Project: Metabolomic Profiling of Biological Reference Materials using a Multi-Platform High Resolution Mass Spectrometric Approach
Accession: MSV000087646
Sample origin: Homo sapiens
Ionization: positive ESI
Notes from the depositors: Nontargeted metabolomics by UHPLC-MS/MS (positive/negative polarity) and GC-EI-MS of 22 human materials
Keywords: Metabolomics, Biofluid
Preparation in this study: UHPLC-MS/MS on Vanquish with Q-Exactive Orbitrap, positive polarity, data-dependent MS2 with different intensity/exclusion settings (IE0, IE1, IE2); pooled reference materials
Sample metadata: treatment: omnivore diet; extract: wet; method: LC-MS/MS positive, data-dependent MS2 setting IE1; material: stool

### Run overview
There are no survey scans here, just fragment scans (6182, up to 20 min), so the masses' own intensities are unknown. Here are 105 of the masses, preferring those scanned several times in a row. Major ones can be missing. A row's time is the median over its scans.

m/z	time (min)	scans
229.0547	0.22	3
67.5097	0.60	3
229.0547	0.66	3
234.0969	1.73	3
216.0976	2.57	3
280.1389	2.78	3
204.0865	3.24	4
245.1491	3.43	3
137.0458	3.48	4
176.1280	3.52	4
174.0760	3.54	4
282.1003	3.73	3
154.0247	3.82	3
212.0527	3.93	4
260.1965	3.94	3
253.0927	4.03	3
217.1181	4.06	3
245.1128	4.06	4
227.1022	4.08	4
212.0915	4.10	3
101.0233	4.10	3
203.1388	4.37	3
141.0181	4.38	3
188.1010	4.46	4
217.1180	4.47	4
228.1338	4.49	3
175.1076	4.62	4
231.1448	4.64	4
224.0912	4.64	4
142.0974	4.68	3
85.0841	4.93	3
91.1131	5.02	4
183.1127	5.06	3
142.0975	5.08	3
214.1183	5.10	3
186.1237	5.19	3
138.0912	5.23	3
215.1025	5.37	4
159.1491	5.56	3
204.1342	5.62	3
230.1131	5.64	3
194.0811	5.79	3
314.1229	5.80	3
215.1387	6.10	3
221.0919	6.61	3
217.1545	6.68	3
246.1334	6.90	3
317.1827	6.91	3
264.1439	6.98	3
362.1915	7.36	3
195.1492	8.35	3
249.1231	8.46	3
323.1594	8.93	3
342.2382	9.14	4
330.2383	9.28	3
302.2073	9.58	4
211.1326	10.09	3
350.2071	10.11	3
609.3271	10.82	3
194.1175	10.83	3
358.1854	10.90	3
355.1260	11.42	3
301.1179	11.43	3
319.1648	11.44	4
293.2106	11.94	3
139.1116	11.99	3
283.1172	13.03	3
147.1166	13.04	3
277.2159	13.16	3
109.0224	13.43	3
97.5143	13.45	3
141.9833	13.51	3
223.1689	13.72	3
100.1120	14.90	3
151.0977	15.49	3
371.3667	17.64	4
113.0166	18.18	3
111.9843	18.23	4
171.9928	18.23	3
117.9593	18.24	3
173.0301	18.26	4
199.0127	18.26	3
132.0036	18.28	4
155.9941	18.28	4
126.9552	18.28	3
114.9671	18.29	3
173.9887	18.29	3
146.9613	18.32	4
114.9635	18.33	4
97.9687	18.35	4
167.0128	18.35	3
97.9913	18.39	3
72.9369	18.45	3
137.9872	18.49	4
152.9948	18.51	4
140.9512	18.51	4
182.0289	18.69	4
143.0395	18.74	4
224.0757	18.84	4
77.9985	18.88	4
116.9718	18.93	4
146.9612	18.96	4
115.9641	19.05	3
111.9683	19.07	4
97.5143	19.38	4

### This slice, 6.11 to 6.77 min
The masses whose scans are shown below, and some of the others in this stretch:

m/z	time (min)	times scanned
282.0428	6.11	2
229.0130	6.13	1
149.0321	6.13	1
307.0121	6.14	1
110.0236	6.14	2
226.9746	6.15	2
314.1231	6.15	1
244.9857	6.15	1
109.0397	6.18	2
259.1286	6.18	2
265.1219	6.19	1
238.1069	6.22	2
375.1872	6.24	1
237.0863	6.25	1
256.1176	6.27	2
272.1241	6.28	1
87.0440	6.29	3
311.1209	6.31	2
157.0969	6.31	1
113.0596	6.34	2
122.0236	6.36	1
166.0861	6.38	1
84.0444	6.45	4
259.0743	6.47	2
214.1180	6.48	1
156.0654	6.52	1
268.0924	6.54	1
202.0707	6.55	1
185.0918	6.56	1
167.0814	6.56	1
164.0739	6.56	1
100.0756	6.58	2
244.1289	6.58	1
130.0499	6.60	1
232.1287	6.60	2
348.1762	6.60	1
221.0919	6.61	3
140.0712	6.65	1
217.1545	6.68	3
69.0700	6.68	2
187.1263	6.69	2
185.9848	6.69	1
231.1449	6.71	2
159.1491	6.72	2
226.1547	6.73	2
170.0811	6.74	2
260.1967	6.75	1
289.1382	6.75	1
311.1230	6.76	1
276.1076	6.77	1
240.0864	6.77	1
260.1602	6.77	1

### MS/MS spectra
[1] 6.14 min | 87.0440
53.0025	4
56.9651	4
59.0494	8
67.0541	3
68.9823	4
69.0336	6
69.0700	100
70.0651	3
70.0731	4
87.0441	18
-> Best ion formula, uncertain: C4H7O2+. May be an in-source fragment. Much of the strong signal is not assigned to this ion.

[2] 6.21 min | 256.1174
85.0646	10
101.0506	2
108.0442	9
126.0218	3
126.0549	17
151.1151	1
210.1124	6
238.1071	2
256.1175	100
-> The ion is C12H18NO5+.
Peaks: 85.0646: C5H9O+ | 108.0442: C6H6NO+ | 126.0549: C6H8NO2+ | 210.1124: C11H16NO3+ | 238.1071: C12H16NO4+ | 256.1175: C12H18NO5+ (precursor)

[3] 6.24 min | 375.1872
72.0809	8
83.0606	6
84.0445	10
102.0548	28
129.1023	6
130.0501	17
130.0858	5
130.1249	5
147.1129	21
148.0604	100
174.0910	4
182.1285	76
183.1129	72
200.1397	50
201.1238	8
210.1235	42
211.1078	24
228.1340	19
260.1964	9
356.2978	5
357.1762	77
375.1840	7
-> Likely formula C15H26N4O7 ([M+H]+, ion C15H27N4O7+).
Peaks: 72.0809: C4H10N+ | 83.0606: C4H7N2+ | 84.0445: C4H6NO+ | 102.0548: C4H8NO2+ | 129.1023: C6H13N2O+ | 130.0501: C5H8NO3+ | 130.0858: C6H12NO2+ | 147.1129: C6H15N2O2+ | 148.0604: C5H10NO4+ | 174.0910: C11H12NO+ | 182.1285: C9H16N3O+ | 183.1129: C9H15N2O2+ | 200.1397: C9H18N3O2+ | 201.1238: C9H17N2O3+ | 210.1235: C10H16N3O2+ | 211.1078: C10H15N2O3+ | 228.1340: C10H18N3O3+ | 260.1964: C12H26N3O3+ | 357.1762: C15H25N4O6+ | 375.1840: C15H27N4O7+ (precursor)
Candidates for C15H26N4O7 [M+H]+, with the chance of each: 44% Gln-Val-Glu, CC(C)C(NC(=O)C(N)CCC(N)=O)C(=O)NC(CCC(=O)O)C(=O)O | 56% not listed

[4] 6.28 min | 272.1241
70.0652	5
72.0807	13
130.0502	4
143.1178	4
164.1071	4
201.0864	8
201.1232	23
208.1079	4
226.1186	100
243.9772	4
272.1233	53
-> Likely formula C11H17N3O5 ([M+H]+, ion C11H18N3O5+).
Peaks: 70.0652: C4H8N+ | 72.0807: C4H10N+ | 201.0864: C8H13N2O4+ | 201.1232: C9H17N2O3+ | 226.1186: C10H16N3O3+ | 272.1233: C11H18N3O5+ (precursor)

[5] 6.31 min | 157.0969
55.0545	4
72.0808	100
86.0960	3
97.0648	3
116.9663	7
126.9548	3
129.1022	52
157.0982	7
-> The ion is C7H13N2O2+.
Peaks: 72.0808: C4H10N+ | 129.1022: C6H13N2O+ | 157.0982: C7H13N2O2+ (precursor)

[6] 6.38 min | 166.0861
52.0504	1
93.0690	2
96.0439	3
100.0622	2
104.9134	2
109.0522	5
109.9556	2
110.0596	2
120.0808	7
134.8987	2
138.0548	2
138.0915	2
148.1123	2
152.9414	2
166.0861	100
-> Likely formula C9H11NO2 ([M+H]+, ion C9H12NO2+).
Peaks: 93.0690: C7H9+ | 96.0439: C5H6NO+ | 109.0522: C6H7NO+• | 110.0596: C6H8NO+ | 120.0808: C8H10N+ | 138.0548: C7H8NO2+ | 138.0915: C8H12NO+ | 166.0861: C9H12NO2+ (precursor)
Candidates for C9H11NO2 [M+H]+, with the chance of each: 13% Phenylalanine, NC(Cc1ccccc1)C(=O)O | 3% 3-methyl-3,5,6,7-tetrahydro-1H-indole-2,4-dione, CC1C(=O)NC2=C1C(=O)CCC2 | 3% 5-methyl-4,7-dihydro-2H-isoindole-1,3-diol, CC1=CCc2c(O)[nH]c(O)c2C1 | 81% not listed

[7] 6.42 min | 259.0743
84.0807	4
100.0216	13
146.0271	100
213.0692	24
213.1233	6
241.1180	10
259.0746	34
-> Best ion formula, uncertain: C10H15N2O4S+.
Peaks: 100.0216: C4H6NS+ | 146.0271: C5H8NO2S+ | 213.0692: C9H13N2O2S+ | 259.0746: C10H15N2O4S+ (precursor)

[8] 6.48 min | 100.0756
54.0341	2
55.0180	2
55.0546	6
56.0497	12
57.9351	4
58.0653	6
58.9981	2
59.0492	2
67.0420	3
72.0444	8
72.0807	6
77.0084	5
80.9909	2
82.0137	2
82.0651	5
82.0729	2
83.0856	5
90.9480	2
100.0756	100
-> The ion is C5H10NO+.
Peaks: 54.0341: C3H4N+ | 55.0180: C3H3O+ | 55.0546: C4H7+ | 56.0497: C3H6N+ | 58.0653: C3H8N+ | 59.0492: C3H7O+ | 72.0444: C3H6NO+ | 72.0807: C4H10N+ | 82.0651: C5H8N+ | 100.0756: C5H10NO+ (precursor)

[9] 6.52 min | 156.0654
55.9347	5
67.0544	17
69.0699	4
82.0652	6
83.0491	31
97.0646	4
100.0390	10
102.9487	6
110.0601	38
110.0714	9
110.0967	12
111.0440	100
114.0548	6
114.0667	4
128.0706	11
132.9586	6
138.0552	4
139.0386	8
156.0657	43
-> The ion is C7H10NO3+.
Peaks: 67.0544: C5H7+ | 82.0652: C5H8N+ | 83.0491: C5H7O+ | 97.0646: C6H9O+ | 100.0390: C4H6NO2+ | 110.0601: C6H8NO+ | 111.0440: C6H7O2+ | 114.0548: C5H8NO2+ | 128.0706: C6H10NO2+ | 138.0552: C7H8NO2+ | 139.0386: C7H7O3+ | 156.0657: C7H10NO3+ (precursor)

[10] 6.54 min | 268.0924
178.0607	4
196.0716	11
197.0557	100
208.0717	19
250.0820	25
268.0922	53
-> Best ion formula, uncertain: C11H14N3O5+.
Peaks: 178.0607: C8H8N3O2+ | 196.0716: C8H10N3O3+ | 197.0557: C8H9N2O4+ | 208.0717: C9H10N3O3+ | 250.0820: C11H12N3O4+ | 268.0922: C11H14N3O5+ (precursor)

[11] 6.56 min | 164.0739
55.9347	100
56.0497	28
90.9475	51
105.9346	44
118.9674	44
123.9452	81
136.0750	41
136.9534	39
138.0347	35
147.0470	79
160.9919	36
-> Best ion formula, uncertain: C6H14NO2S+.

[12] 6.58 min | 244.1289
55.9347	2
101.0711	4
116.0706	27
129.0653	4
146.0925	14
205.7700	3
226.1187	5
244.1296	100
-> Likely formula C10H17N3O4 ([M+H]+, ion C10H18N3O4+).
Peaks: 101.0711: C4H9N2O+ | 116.0706: C5H10NO2+ | 129.0653: C5H9N2O2+ | 146.0925: C5H12N3O2+ | 226.1187: C10H16N3O3+ | 244.1296: C10H18N3O4+ (precursor)

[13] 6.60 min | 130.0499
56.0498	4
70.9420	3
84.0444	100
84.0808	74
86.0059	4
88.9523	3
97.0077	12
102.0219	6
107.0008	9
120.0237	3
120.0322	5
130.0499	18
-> The ion is C5H8NO3+. Likely class: Carboxylic acids and derivatives.
Peaks: 84.0444: C4H6NO+ | 130.0499: C5H8NO3+ (precursor)
Candidates, with the chance of each: 31% Pyroglutamic acid, O=C1CCC(C(=O)O)N1 as [M+H]+ | 11% glutamic acid, NC(CCC(=O)O)C(=O)O as [M+H-H2O]+ | 5% 4-hydroxy-2,3-dihydro-1H-pyrrole-2-carboxylic acid, O=C(O)C1CC(O)=CN1 as [M+H]+ | 53% not listed

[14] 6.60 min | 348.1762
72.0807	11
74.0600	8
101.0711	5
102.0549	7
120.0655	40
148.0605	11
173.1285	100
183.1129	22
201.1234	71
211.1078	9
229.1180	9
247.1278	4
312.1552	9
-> Likely formula C14H25N3O7 ([M+H]+, ion C14H26N3O7+).
Peaks: 72.0807: C4H10N+ | 74.0600: C3H8NO+ | 101.0711: C4H9N2O+ | 102.0549: C4H8NO2+ | 120.0655: C4H10NO3+ | 148.0605: C5H10NO4+ | 173.1285: C8H17N2O2+ | 183.1129: C9H15N2O2+ | 201.1234: C9H17N2O3+ | 211.1078: C10H15N2O3+ | 229.1180: C10H17N2O4+ | 312.1552: C14H22N3O5+
Candidates for C14H25N3O7 [M+H]+, with the chance of each: 53% Thr-Val-Glu, CC(C)C(NC(=O)C(N)C(C)O)C(=O)NC(CCC(=O)O)C(=O)O | 47% not listed

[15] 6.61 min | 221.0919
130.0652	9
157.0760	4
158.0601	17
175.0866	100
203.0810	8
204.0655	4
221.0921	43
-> Likely formula C11H12N2O3 ([M+H]+, ion C11H13N2O3+). Likely class: Indoles and derivatives.
Peaks: 130.0652: C9H8N+ | 158.0601: C10H8NO+ | 175.0866: C10H11N2O+ | 203.0810: C11H11N2O2+ | 204.0655: C11H10NO3+ | 221.0921: C11H13N2O3+ (precursor)
Candidates for C11H12N2O3 [M+H]+, with the chance of each: 59% Oxindolylalanine, NC(CC1C(=O)Nc2ccccc21)C(=O)O | 4% O=C(O)C1CC2c3ccccc3NOC2N1 | 4% 2-(3-amino-2-oxo-3,4-dihydro-1H-quinolin-4-yl)acetic acid, NC1C(=O)Nc2ccccc2C1CC(=O)O | 3% O=C(O)C1CC2(O)c3ccccc3NC2N1 | 30% not listed

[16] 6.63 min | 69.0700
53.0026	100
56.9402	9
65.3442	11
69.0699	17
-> Best ion formula, uncertain: C5H9+. A better scan would help confirm this.

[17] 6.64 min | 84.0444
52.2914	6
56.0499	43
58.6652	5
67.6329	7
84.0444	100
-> Likely formula C4H5NO ([M+H]+, ion C4H6NO+). A better scan would help confirm this.
Peaks: 56.0499: C3H6N+ | 84.0444: C4H6NO+ (precursor)
Candidates for C4H5NO [M+H]+, with the chance of each: 7% 3-methylideneazetidin-2-one, C=C1CNC1=O | 4% 3-ethenylaziridin-2-one, C=CC1NC1=O | 4% allyl isocyanate, C=CCN=C=O | 85% not listed

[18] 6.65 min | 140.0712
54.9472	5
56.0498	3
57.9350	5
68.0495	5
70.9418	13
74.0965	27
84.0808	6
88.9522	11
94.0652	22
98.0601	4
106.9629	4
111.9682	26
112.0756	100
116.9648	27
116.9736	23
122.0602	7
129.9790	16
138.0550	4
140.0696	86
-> The ion is C7H10NO2+.

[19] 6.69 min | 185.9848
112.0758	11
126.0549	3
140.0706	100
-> Probably not a sample metabolite as such: iron adduct ion, FeC5H8NO3+. A better scan would help confirm this.

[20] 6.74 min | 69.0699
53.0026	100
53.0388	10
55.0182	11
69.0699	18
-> Best ion formula, uncertain: C5H9+.

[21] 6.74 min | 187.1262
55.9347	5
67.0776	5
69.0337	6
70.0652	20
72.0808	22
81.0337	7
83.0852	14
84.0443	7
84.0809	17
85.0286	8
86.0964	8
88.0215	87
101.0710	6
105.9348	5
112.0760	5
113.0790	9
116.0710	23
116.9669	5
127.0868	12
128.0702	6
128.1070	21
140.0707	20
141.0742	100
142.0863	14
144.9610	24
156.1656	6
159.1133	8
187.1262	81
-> The ion is C9H19N2S+. A better scan would help confirm this.

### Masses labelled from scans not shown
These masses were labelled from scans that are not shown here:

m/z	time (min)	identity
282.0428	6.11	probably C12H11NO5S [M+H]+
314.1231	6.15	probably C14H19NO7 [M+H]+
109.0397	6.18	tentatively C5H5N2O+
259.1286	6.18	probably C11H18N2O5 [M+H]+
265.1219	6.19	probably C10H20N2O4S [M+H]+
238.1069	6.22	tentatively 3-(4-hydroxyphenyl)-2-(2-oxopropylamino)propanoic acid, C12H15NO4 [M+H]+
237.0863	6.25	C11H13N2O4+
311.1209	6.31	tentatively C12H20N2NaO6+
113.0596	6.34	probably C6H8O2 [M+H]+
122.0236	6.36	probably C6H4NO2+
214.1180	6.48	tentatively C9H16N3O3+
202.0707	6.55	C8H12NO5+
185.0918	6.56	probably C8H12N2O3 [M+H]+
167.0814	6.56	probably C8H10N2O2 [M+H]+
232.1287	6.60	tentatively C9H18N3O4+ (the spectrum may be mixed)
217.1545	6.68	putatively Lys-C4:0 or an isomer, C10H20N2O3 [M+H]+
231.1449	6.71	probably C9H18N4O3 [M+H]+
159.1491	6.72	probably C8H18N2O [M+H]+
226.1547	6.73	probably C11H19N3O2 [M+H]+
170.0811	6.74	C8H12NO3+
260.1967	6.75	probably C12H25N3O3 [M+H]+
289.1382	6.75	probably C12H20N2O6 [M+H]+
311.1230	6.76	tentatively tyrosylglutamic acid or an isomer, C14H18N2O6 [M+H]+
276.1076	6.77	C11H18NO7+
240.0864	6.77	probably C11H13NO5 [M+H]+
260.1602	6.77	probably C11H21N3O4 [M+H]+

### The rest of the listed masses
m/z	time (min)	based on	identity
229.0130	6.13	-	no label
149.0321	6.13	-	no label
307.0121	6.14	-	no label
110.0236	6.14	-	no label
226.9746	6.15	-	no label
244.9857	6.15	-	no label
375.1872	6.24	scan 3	probably C15H26N4O7 [M+H]+
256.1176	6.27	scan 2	C12H18NO5+
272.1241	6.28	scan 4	probably C11H17N3O5 [M+H]+
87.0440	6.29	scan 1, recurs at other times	tentatively C4H7O2+ (the spectrum may be mixed) (perhaps background, or a peak's tail)
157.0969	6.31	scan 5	C7H13N2O2+
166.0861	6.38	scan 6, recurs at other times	probably C9H11NO2 [M+H]+ (perhaps background, or a peak's tail)
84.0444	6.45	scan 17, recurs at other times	probably C4H5NO [M+H]+ (perhaps background, or a peak's tail)
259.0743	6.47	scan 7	tentatively C10H15N2O4S+
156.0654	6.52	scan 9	C7H10NO3+
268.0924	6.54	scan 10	tentatively C11H14N3O5+
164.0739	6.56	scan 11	tentatively C6H14NO2S+
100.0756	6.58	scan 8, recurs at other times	C5H10NO+ (perhaps background, or a peak's tail)
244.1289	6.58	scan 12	probably C10H17N3O4 [M+H]+
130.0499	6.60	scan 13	C5H8NO3+
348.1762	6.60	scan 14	probably C14H25N3O7 [M+H]+
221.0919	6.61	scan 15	probably C11H12N2O3 [M+H]+
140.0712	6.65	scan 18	probably C7H10NO2+
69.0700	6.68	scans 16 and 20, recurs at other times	tentatively C5H9+ (perhaps background, or a peak's tail)
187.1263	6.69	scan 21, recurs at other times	probably C9H19N2S+ (perhaps background, or a peak's tail)
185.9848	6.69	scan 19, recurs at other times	probably an iron adduct ion (perhaps background, or a peak's tail)